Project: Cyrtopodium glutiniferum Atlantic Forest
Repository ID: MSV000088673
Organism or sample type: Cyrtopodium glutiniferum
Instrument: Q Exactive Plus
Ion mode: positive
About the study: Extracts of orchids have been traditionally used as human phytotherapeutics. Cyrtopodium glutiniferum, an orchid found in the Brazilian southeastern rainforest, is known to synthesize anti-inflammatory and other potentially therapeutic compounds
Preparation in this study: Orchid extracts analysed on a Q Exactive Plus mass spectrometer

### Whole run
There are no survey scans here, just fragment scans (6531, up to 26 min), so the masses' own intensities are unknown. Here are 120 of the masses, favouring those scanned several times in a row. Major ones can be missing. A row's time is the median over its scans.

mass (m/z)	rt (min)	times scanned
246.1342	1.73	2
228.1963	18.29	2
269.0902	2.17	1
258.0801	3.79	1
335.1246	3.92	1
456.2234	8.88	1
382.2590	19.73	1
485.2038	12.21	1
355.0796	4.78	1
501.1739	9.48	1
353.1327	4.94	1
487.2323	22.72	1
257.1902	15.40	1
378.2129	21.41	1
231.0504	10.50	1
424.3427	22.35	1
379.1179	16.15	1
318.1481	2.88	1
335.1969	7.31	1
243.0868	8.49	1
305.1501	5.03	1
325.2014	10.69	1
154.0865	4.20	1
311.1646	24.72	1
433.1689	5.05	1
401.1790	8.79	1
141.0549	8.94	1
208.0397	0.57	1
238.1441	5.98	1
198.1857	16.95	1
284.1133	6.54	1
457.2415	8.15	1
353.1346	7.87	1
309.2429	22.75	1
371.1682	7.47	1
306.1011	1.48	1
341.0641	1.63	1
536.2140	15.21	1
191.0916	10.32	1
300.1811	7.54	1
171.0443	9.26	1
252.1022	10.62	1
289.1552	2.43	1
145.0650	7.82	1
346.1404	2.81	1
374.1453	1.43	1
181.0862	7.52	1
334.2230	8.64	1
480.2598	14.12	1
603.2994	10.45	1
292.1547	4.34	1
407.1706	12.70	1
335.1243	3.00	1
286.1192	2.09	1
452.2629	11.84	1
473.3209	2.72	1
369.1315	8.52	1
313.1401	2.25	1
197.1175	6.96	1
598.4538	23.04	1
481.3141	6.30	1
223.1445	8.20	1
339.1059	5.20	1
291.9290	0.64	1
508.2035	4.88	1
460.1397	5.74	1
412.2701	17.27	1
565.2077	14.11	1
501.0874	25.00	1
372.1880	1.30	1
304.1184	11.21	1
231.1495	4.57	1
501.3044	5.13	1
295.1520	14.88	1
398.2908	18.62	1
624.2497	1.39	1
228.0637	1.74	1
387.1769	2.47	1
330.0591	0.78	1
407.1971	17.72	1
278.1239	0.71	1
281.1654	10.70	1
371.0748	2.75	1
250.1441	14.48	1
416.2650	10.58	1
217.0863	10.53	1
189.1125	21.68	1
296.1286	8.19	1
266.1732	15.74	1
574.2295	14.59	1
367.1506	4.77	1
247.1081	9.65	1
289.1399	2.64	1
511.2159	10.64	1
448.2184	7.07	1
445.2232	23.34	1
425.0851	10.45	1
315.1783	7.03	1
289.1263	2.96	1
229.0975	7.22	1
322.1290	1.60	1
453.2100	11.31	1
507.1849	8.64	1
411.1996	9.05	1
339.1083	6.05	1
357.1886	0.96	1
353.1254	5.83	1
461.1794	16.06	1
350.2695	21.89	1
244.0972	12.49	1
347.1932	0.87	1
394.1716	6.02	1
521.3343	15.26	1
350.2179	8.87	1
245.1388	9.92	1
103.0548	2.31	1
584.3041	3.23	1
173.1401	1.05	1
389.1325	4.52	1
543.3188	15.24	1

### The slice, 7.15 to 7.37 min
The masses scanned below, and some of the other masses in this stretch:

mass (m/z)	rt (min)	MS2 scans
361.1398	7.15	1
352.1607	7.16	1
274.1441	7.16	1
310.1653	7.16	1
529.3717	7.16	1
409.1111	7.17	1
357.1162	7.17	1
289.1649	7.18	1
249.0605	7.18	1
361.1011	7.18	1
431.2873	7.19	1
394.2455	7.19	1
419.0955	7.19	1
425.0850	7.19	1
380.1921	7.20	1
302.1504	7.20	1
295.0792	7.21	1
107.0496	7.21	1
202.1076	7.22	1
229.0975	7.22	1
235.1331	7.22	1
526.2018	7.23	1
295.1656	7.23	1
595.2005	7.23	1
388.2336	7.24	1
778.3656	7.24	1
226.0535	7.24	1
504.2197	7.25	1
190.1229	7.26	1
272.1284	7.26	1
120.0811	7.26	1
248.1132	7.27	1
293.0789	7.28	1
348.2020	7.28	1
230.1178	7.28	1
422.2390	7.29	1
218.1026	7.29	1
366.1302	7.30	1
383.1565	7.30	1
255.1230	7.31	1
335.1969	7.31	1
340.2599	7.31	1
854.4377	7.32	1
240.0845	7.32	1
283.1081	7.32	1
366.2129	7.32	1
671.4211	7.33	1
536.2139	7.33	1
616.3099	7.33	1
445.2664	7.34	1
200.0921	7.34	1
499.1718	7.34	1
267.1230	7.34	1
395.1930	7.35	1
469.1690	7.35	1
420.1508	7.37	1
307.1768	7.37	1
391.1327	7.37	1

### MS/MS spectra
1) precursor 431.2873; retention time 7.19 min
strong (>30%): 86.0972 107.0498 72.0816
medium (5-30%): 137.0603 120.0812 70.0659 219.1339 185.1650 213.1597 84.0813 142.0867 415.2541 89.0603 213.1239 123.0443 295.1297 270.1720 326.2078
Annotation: C20H39N4O6+; most likely C20H38N4O6 as [M+H]+. No structure assigned. Estimated probability 0.91. Likely class: Polypeptides. A better scan would help confirm this.
Assigned peaks: 270.1720 = C14H24NO4+ (loss of C6H15N3O2); 213.1239 = C10H17N2O3+; 185.1650 = C10H21N2O+; 142.0867 = C7H12NO2+; 137.0603 = C8H9O2+; 123.0443 = C7H7O2+; 120.0812 = C8H10N+; 107.0498 = C7H7O+; 89.0603 = C4H9O2+; 86.0972 = C5H12N+; 84.0813 = C5H10N+; 72.0816 = C4H10N+; 70.0659 = C4H8N+

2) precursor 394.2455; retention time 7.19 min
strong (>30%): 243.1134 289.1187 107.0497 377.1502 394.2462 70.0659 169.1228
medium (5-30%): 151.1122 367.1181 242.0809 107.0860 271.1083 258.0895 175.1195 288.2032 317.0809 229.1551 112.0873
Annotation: Small ions: 169.1228 C10H17O2+, 151.1122 C10H15O+, 112.0873 C5H10N3+, 107.0860 C8H11+, 107.0497 C7H7O+, 70.0659 C4H8N+. Formula candidates: C19H32N5O4+, score 0.08.

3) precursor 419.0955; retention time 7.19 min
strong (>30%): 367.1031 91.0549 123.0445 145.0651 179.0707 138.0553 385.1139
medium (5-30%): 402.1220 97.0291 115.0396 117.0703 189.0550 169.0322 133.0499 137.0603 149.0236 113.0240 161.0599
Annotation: Small ions: 149.0236 C8H5O3+, 145.0651 C10H9O+, 138.0553 C7H8NO2+, 137.0603 C8H9O2+, 133.0499 C5H9O4+, 123.0445 C7H7O2+, 117.0703 C9H9+, 115.0396 C5H7O3+, 113.0240 C5H5O3+, 97.0291 C5H5O2+, 91.0549 C7H7+.

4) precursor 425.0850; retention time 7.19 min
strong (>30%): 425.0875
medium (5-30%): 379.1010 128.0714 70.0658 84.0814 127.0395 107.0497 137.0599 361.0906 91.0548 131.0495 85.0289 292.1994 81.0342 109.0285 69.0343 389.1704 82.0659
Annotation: Small ions: 131.0495 C9H7O+, 128.0714 C6H10NO2+, 127.0395 C6H7O3+, 109.0285 C6H5O2+, 107.0497 C7H7O+, 91.0548 C7H7+, 85.0289 C4H5O2+, 84.0814 C5H10N+, 82.0659 C5H8N+, 81.0342 C5H5O+, 70.0658 C4H8N+, 69.0343 C4H5O+.

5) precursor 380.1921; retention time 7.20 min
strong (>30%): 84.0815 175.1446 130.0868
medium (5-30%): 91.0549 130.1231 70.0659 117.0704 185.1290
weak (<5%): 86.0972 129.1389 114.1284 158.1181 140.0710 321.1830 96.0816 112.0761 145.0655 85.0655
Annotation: Small ions: 130.1231 C7H16NO+, 130.0868 C6H12NO2+, 117.0704 C9H9+, 91.0549 C7H7+, 84.0815 C5H10N+, 70.0659 C4H8N+.

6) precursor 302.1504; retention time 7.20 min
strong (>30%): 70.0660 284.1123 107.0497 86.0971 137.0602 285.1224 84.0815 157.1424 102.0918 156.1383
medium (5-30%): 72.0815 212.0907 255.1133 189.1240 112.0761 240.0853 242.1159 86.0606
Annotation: Small ions: 112.0761 C6H10NO+, 107.0497 C7H7O+, 102.0918 C5H12NO+, 86.0971 C5H12N+, 86.0606 C4H8NO+, 84.0815 C5H10N+, 72.0815 C4H10N+, 70.0660 C4H8N+.

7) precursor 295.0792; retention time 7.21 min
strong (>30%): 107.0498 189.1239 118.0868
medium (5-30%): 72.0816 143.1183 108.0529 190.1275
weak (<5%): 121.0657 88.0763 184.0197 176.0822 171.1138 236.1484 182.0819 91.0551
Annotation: The ion is C12H16NaO7+. Another ion of the same compound would help confirm this. Much of the strong signal is not assigned to this ion.

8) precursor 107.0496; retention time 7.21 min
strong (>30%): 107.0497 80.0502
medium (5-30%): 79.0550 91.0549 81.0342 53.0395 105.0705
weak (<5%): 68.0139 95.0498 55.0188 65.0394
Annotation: The ion is C7H7O+.

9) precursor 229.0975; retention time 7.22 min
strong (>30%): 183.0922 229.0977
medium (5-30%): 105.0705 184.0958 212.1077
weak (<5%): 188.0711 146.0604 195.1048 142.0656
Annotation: The ion is C13H13N2O2+. Estimated probability 1.00.
Assigned peaks: 229.0977 = precursor; 183.0922 = C12H11N2+ (loss of CH2O2); 105.0705 = C8H9+ (loss of C5H4N2O2)

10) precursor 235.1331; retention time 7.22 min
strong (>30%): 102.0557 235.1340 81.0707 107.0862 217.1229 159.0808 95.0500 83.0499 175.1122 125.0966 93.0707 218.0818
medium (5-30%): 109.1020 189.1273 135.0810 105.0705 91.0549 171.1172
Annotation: The ion is C14H19O3+. Estimated probability 1.00.
Assigned peaks: 235.1340 = precursor; 217.1229 = C14H17O2+ (loss of H2O); 175.1122 = C12H15O+ (loss of C2H4O2); 171.1172 = C13H15+ (loss of CH2O2 + H2O); 159.0808 = C11H11O+ (loss of C3H8O2); 135.0810 = C9H11O+ (loss of C5H8O2); 125.0966 = C8H13O+ (loss of C6H6O2); 109.1020 = C8H13+ (loss of C6H6O3); 107.0862 = C8H11+ (loss of C6H8O3); 105.0705 = C8H9+ (loss of C6H10O3); 95.0500 = C6H7O+ (loss of C8H12O2); 93.0707 = C7H9+ (loss of C7H10O3); 91.0549 = C7H7+ (loss of C7H12O3); 83.0499 = C5H7O+ (loss of C9H12O2); 81.0707 = C6H9+ (loss of C8H10O3)

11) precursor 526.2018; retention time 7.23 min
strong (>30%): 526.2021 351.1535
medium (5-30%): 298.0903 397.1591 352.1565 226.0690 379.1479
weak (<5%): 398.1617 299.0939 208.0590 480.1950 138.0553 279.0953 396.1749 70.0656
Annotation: Ion formula probably C21H33N3NaO11+. Estimated probability 0.53.
Assigned peaks: 526.2021 = precursor; 397.1591 = C16H26N2NaO8+ (loss of C5H7NO3); 351.1535 = C15H24N2NaO6+ (loss of C6H9NO5); 208.0590 = C8H11NNaO4+; 138.0553 = C7H8NO2+

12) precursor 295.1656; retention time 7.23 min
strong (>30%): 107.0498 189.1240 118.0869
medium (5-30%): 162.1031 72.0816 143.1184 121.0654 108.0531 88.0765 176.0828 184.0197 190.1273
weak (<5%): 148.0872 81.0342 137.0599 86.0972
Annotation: C15H23N2O4+; most likely C15H22N2O4 as [M+H]+. No structure assigned. Estimated probability 0.94. Likely class: Carboxylic acids and derivatives.
Assigned peaks: 189.1240 = C8H17N2O3+ (loss of C7H6O); 143.1184 = C7H15N2O+ (loss of C8H8O3); 121.0654 = C8H9O+ (loss of C7H14N2O3); 118.0869 = C5H12NO2+ (loss of C10H11NO2); 107.0498 = C7H7O+ (loss of C8H16N2O3); 88.0765 = C4H10NO+; 72.0816 = C4H10N+

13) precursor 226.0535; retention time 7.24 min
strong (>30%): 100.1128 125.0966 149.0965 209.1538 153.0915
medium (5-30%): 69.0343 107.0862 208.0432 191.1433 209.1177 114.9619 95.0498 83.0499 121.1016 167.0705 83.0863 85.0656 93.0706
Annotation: Mass differences fit H2O to 208.0432. Small ions: 107.0862 C8H11+, 95.0498 C6H7O+, 93.0706 C7H9+, 85.0656 C5H9O+, 83.0863 C6H11+, 83.0499 C5H7O+.

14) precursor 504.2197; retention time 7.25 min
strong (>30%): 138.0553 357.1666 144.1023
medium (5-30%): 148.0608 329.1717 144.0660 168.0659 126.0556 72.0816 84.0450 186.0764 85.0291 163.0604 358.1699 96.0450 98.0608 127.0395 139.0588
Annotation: C21H34N3O11+; most likely C21H33N3O11 as [M+H]+. No structure assigned. Estimated probability 0.91. Likely class: Carboxylic acids and derivatives.
Ranked candidates for C21H33N3O11 [M+H]+: CC(=O)NC1C2OCC(O2)C(O)C1OC(C)C(=O)NC(C(=O)NC(CCC(=O)O)C(=O)O)C(C)C (in silico) 0.14; none of these 0.86
Assigned peaks: 357.1666 = C16H25N2O7+ (loss of C5H9NO4); 329.1717 = C15H25N2O6+ (loss of C6H9NO5); 186.0764 = C8H12NO4+; 168.0659 = C8H10NO3+; 163.0604 = C6H11O5+; 148.0608 = C5H10NO4+; 144.1023 = C7H14NO2+; 144.0660 = C6H10NO3+; 138.0553 = C7H8NO2+; 127.0395 = C6H7O3+; 126.0556 = C6H8NO2+; 98.0608 = C5H8NO+; 96.0450 = C5H6NO+; 85.0291 = C4H5O2+; 84.0450 = C4H6NO+; 72.0816 = C4H10N+

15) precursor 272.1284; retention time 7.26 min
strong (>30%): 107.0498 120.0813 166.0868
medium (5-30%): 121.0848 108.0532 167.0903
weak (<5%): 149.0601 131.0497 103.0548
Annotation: Level 2: C16H17NO3 | [M+H]+ | O=C(O)C(Cc1ccccc1)NCc1ccccc1O.
Assigned peaks: 166.0868 = C9H12NO2+ from *NC(Cc1ccccc1)C(=O)O; 149.0601 = C9H9O2+ from *C(Cc1ccccc1)C(=O)O; 131.0497 = C9H7O+ (loss of C7H11NO2); 120.0813 = C8H10N+ phenylalanine immonium; 107.0498 = C7H7O+ from *Cc1ccccc1O; 103.0548 = C8H7+ (loss of C8H11NO3)

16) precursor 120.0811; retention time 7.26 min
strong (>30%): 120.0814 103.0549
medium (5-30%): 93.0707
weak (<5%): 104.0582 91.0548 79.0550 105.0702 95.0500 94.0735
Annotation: The ion is C8H10N+. Estimated probability 1.00.
Assigned peaks: 120.0814 = precursor; 103.0549 = C8H7+ (loss of NH3); 93.0707 = C7H9+ (loss of HCN); 91.0548 = C7H7+ (loss of CH3N); 79.0550 = C6H7+ (loss of C2H3N)

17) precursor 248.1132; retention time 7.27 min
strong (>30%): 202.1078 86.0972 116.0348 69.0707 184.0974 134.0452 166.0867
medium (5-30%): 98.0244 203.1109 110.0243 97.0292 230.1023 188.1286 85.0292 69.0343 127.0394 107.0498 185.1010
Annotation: C10H18NO6+; most likely C10H17NO6 as [M+H]+. No structure assigned. Estimated probability 0.97. Likely class: Carboxylic acids and derivatives.
Ranked candidates for C10H17NO6 [M+H]+: CCC(C)C(NC(=O)C(O)CC(=O)O)C(=O)O (in silico) 0.16; CCC(C)C(NC(=O)CC(O)C(=O)O)C(=O)O 0.05; none of these 0.79
Assigned peaks: 202.1078 = C9H16NO4+ (loss of CH2O2); 184.0974 = C9H14NO3+ (loss of CH2O2 + H2O); 166.0867 = C9H12NO2+; 134.0452 = C4H8NO4+ (loss of C6H10O2); 127.0394 = C6H7O3+ (loss of C4H11NO3); 116.0348 = C4H6NO3+ (loss of C6H12O3); 110.0243 = C5H4NO2+; 107.0498 = C7H7O+; 98.0244 = C4H4NO2+ (loss of C6H14O4); 97.0292 = C5H5O2+ (loss of C5H13NO4); 86.0972 = C5H12N+ (loss of C5H6O6); 85.0292 = C4H5O2+ (loss of C6H13NO4); 69.0707 = C5H9+ (loss of C5H9NO6); 69.0343 = C4H5O+ (loss of C6H13NO5)

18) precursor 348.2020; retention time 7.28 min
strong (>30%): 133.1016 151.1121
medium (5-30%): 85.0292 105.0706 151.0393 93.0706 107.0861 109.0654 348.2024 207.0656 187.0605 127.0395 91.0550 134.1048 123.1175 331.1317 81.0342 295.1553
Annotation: C16H30NO7+; most likely C16H26O7 as [M+NH4]+. No structure assigned. Estimated probability 0.99. Likely class: Prenol lipids.
Assigned peaks: 348.2024 = precursor; 295.1553 = C16H23O5+ (loss of 2 H2O + NH3); 187.0605 = C8H11O5+ (loss of C8H19NO2); 151.1121 = C10H15O+ (loss of C6H15NO6); 151.0393 = C8H7O3+; 133.1016 = C10H13+; 127.0395 = C6H7O3+; 123.1175 = C9H15+; 109.0654 = C7H9O+; 107.0861 = C8H11+; 105.0706 = C8H9+; 93.0706 = C7H9+; 91.0550 = C7H7+; 85.0292 = C4H5O2+; 81.0342 = C5H5O+

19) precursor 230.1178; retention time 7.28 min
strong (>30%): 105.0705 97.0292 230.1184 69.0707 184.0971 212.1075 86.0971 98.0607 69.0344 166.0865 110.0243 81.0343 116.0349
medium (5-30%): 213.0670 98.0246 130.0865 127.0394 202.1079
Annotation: The ion is C14H16NO2+. Estimated probability 0.94.
Assigned peaks: 230.1184 = precursor; 212.1075 = C14H14NO+ (loss of H2O); 166.0865 = C9H12NO2+ (loss of C5H4); 130.0865 = C6H12NO2+ (loss of C8H4); 110.0243 = C5H4NO2+ (loss of C9H12); 105.0705 = C8H9+ (loss of C6H7NO2); 98.0607 = C5H8NO+ (loss of C9H8O); 98.0246 = C4H4NO2+ (loss of C10H12); 97.0292 = C5H5O2+ (loss of C9H11N); 81.0343 = C5H5O+ (loss of C9H11NO); 69.0707 = C5H9+ (loss of C9H7NO2); 69.0344 = C4H5O+ (loss of C10H11NO)

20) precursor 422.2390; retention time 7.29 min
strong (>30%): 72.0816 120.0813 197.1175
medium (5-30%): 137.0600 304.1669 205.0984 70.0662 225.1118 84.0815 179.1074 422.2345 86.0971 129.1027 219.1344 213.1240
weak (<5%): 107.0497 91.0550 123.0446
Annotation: Small ions: 129.1027 C6H13N2O+, 120.0813 C8H10N+, 86.0971 C5H12N+, 84.0815 C5H10N+, 72.0816 C4H10N+.

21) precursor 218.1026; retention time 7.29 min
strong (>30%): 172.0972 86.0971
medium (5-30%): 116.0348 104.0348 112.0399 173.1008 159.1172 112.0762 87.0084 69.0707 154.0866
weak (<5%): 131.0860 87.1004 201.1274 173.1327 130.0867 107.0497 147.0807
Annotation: C9H16NO5+; most likely C9H15NO5 as [M+H]+. No structure assigned. Estimated probability 0.96. Likely class: Carboxylic acids and derivatives.
Ranked candidates for C9H15NO5 [M+H]+: 2-[(2-carboxyacetyl)amino]-4-methylpentanoic acid, CC(C)CC(NC(=O)CC(=O)O)C(=O)O (in silico) 0.20; none of these 0.80
Assigned peaks: 172.0972 = C8H14NO3+ (loss of CH2O2); 154.0866 = C8H12NO2+ (loss of CH2O2 + H2O); 116.0348 = C4H6NO3+ (loss of C5H10O2); 112.0762 = C6H10NO+ (loss of C3H6O4); 112.0399 = C5H6NO2+ (loss of C4H10O3); 104.0348 = C3H6NO3+ (loss of C6H10O2); 87.0084 = C3H3O3+ (loss of C6H13NO2); 86.0971 = C5H12N+ (loss of C4H4O5); 69.0707 = C5H9+ (loss of C4H7NO5)

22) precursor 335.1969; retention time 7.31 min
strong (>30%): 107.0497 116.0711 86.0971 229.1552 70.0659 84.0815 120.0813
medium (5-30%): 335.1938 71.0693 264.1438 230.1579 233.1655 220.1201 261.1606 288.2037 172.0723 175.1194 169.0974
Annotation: C18H27N2O4+; most likely C18H26N2O4 as [M+H]+. No structure assigned. Estimated probability 0.95. Likely class: Carboxylic acids and derivatives.
Assigned peaks: 261.1606 = C15H21N2O2+ (loss of C3H6O2); 233.1655 = C14H21N2O+ (loss of C4H6O3); 229.1552 = C11H21N2O3+ (loss of C7H6O); 169.0974 = C8H13N2O2+ (loss of C10H14O2); 120.0813 = C8H10N+; 116.0711 = C5H10NO2+; 107.0497 = C7H7O+; 86.0971 = C5H12N+; 84.0815 = C5H10N+; 70.0659 = C4H8N+

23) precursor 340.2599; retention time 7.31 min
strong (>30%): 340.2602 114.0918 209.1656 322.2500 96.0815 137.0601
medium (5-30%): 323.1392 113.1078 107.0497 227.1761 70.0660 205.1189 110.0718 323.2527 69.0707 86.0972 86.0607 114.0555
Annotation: C18H34N3O3+; most likely C18H33N3O3 as [M+H]+. No structure assigned. Estimated probability 0.83.
Ranked candidates for C18H33N3O3 [M+H]+: O=C1CCCCCNC(=O)CCCCCNC(=O)CCCCCN1 0.14; none of these 0.86
Assigned peaks: 340.2602 = precursor; 322.2500 = C18H32N3O2+ (loss of H2O); 227.1761 = C12H23N2O2+ (loss of C6H11NO); 209.1656 = C12H21N2O+ (loss of C6H13NO2); 137.0601 = C8H9O2+; 114.0918 = C6H12NO+; 114.0555 = C5H8NO2+; 113.1078 = C6H13N2+; 110.0718 = C5H8N3+; 107.0497 = C7H7O+; 96.0815 = C6H10N+; 86.0972 = C5H12N+; 86.0607 = C4H8NO+; 70.0660 = C4H8N+; 69.0707 = C5H9+

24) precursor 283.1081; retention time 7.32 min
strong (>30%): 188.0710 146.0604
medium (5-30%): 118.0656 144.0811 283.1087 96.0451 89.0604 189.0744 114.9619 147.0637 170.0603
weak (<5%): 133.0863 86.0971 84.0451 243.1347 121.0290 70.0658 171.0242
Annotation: The ion is C16H15N2O3+. Estimated probability 0.94.
Ranked candidates for C16H15N2O3 [M]+: O=C(O)C(Cc1c[nH]c2ccccc12)[n+]1cccc(O)c1 (in silico) 0.23; none of these 0.77
Assigned peaks: 283.1087 = precursor; 188.0710 = C11H10NO2+ (loss of C5H5NO); 170.0603 = C11H8NO+ (loss of C5H7NO2); 146.0604 = C9H8NO+ (loss of C7H7NO2); 144.0811 = C10H10N+ (loss of C6H5NO3); 118.0656 = C8H8N+ (loss of C8H7NO3); 96.0451 = C5H6NO+ (loss of C11H9NO2)

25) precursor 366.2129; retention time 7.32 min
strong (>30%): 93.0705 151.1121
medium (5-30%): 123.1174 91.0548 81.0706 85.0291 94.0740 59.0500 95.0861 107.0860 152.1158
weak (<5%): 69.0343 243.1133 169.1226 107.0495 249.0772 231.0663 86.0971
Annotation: C16H32NO8+; most likely C16H28O8 as [M+NH4]+. No structure assigned. Estimated probability 0.99. Likely class: Prenol lipids.
Assigned peaks: 169.1226 = C10H17O2+ (loss of C6H15NO6); 151.1121 = C10H15O+; 123.1174 = C9H15+; 107.0860 = C8H11+; 107.0495 = C7H7O+; 95.0861 = C7H11+; 93.0705 = C7H9+; 91.0548 = C7H7+; 85.0291 = C4H5O2+; 81.0706 = C6H9+; 69.0343 = C4H5O+; 59.0500 = C3H7O+

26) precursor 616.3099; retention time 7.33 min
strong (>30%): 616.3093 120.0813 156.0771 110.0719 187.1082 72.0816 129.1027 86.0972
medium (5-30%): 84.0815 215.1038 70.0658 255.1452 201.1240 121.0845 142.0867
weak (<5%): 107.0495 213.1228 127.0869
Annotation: C29H42N7O8+; most likely C29H41N7O8 as [M+H]+. No structure assigned. Estimated probability 0.99.
Assigned peaks: 616.3093 = precursor; 255.1452 = C10H23O7+; 215.1038 = C9H15N2O4+; 201.1240 = C9H17N2O3+; 187.1082 = C8H15N2O3+; 156.0771 = C6H10N3O2+; 142.0867 = C7H12NO2+; 129.1027 = C6H13N2O+; 127.0869 = C6H11N2O+; 120.0813 = C8H10N+; 110.0719 = C5H8N3+; 107.0495 = C7H7O+; 86.0972 = C5H12N+; 84.0815 = C5H10N+; 72.0816 = C4H10N+; 70.0658 = C4H8N+

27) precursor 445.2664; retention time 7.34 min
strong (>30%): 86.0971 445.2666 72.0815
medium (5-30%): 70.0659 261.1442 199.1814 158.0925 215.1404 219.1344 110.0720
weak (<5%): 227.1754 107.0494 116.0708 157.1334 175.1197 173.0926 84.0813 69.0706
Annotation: C20H37N4O7+; most likely C20H36N4O7 as [M+H]+. No structure assigned. Estimated probability 0.96.
Assigned peaks: 445.2666 = precursor; 219.1344 = C9H19N2O4+; 215.1404 = C10H19N2O3+; 199.1814 = C11H23N2O+; 175.1197 = C6H15N4O2+; 173.0926 = C7H13N2O3+; 158.0925 = C6H12N3O2+; 157.1334 = C8H17N2O+; 116.0708 = C5H10NO2+; 110.0720 = C5H8N3+; 107.0494 = C7H7O+; 86.0971 = C5H12N+; 84.0813 = C5H10N+; 72.0815 = C4H10N+; 70.0659 = C4H8N+

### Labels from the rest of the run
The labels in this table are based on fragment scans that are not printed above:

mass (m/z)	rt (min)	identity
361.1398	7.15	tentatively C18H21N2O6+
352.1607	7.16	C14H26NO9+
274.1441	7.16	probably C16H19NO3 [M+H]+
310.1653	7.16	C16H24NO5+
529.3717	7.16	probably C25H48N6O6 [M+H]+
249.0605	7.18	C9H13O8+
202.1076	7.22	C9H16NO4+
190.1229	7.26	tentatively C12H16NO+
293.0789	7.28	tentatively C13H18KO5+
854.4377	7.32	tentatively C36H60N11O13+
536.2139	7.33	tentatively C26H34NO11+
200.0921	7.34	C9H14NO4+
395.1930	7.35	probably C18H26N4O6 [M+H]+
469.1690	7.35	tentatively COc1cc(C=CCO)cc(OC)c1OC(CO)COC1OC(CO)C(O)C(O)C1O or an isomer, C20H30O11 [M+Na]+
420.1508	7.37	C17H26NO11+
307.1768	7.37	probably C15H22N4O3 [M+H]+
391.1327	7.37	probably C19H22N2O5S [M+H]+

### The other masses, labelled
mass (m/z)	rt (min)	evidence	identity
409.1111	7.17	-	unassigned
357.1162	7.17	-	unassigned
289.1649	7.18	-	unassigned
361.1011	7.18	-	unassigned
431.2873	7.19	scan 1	probably C20H38N4O6 [M+H]+
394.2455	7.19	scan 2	unassigned
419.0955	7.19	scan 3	unassigned
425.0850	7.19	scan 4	unassigned
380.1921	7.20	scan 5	unassigned
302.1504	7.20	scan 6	unassigned
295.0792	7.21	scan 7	probably C12H16NaO7+ (the spectrum may be mixed)
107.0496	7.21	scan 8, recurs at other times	probably C7H7O+ (perhaps background, or a peak's tail)
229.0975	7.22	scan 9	C13H13N2O2+
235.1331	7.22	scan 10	C14H19O3+
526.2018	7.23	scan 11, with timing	probably [M+Na]+ of the molecule that gives 504.2197 (C21H33N3O11)
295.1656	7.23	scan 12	probably C15H22N2O4 [M+H]+
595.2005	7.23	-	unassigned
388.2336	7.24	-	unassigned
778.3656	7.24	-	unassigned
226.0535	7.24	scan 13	unassigned
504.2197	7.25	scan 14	probably C21H33N3O11 [M+H]+
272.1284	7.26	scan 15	putatively O=C(O)C(Cc1ccccc1)NCc1ccccc1O, C16H17NO3 [M+H]+
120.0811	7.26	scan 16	C8H10N+
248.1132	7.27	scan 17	probably C10H17NO6 [M+H]+
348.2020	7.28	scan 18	probably C16H26O7 [M+NH4]+
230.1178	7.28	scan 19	C14H16NO2+
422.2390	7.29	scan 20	unassigned
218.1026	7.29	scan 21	probably C9H15NO5 [M+H]+
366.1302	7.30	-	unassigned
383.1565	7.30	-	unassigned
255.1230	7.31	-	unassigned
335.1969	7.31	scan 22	probably C18H26N2O4 [M+H]+
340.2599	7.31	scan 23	probably C18H33N3O3 [M+H]+
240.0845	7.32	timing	probably [M+Na]+ of the molecule that gives 218.1026 (C9H15NO5)
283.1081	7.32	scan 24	C16H15N2O3+
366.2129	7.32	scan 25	probably C16H28O8 [M+NH4]+
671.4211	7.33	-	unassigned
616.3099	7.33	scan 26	probably C29H41N7O8 [M+H]+
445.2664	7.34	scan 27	probably C20H36N4O7 [M+H]+
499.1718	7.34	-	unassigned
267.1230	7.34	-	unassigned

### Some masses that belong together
- At 7.25 min, 2 masses probably come from one molecule, C21H33N3O11: 504.2197 [M+H]+ and 526.2018 [M+Na]+.
- At 7.29 min, 2 masses probably come from one molecule, C9H15NO5: 218.1026 [M+H]+ and 240.0845 [M+Na]+.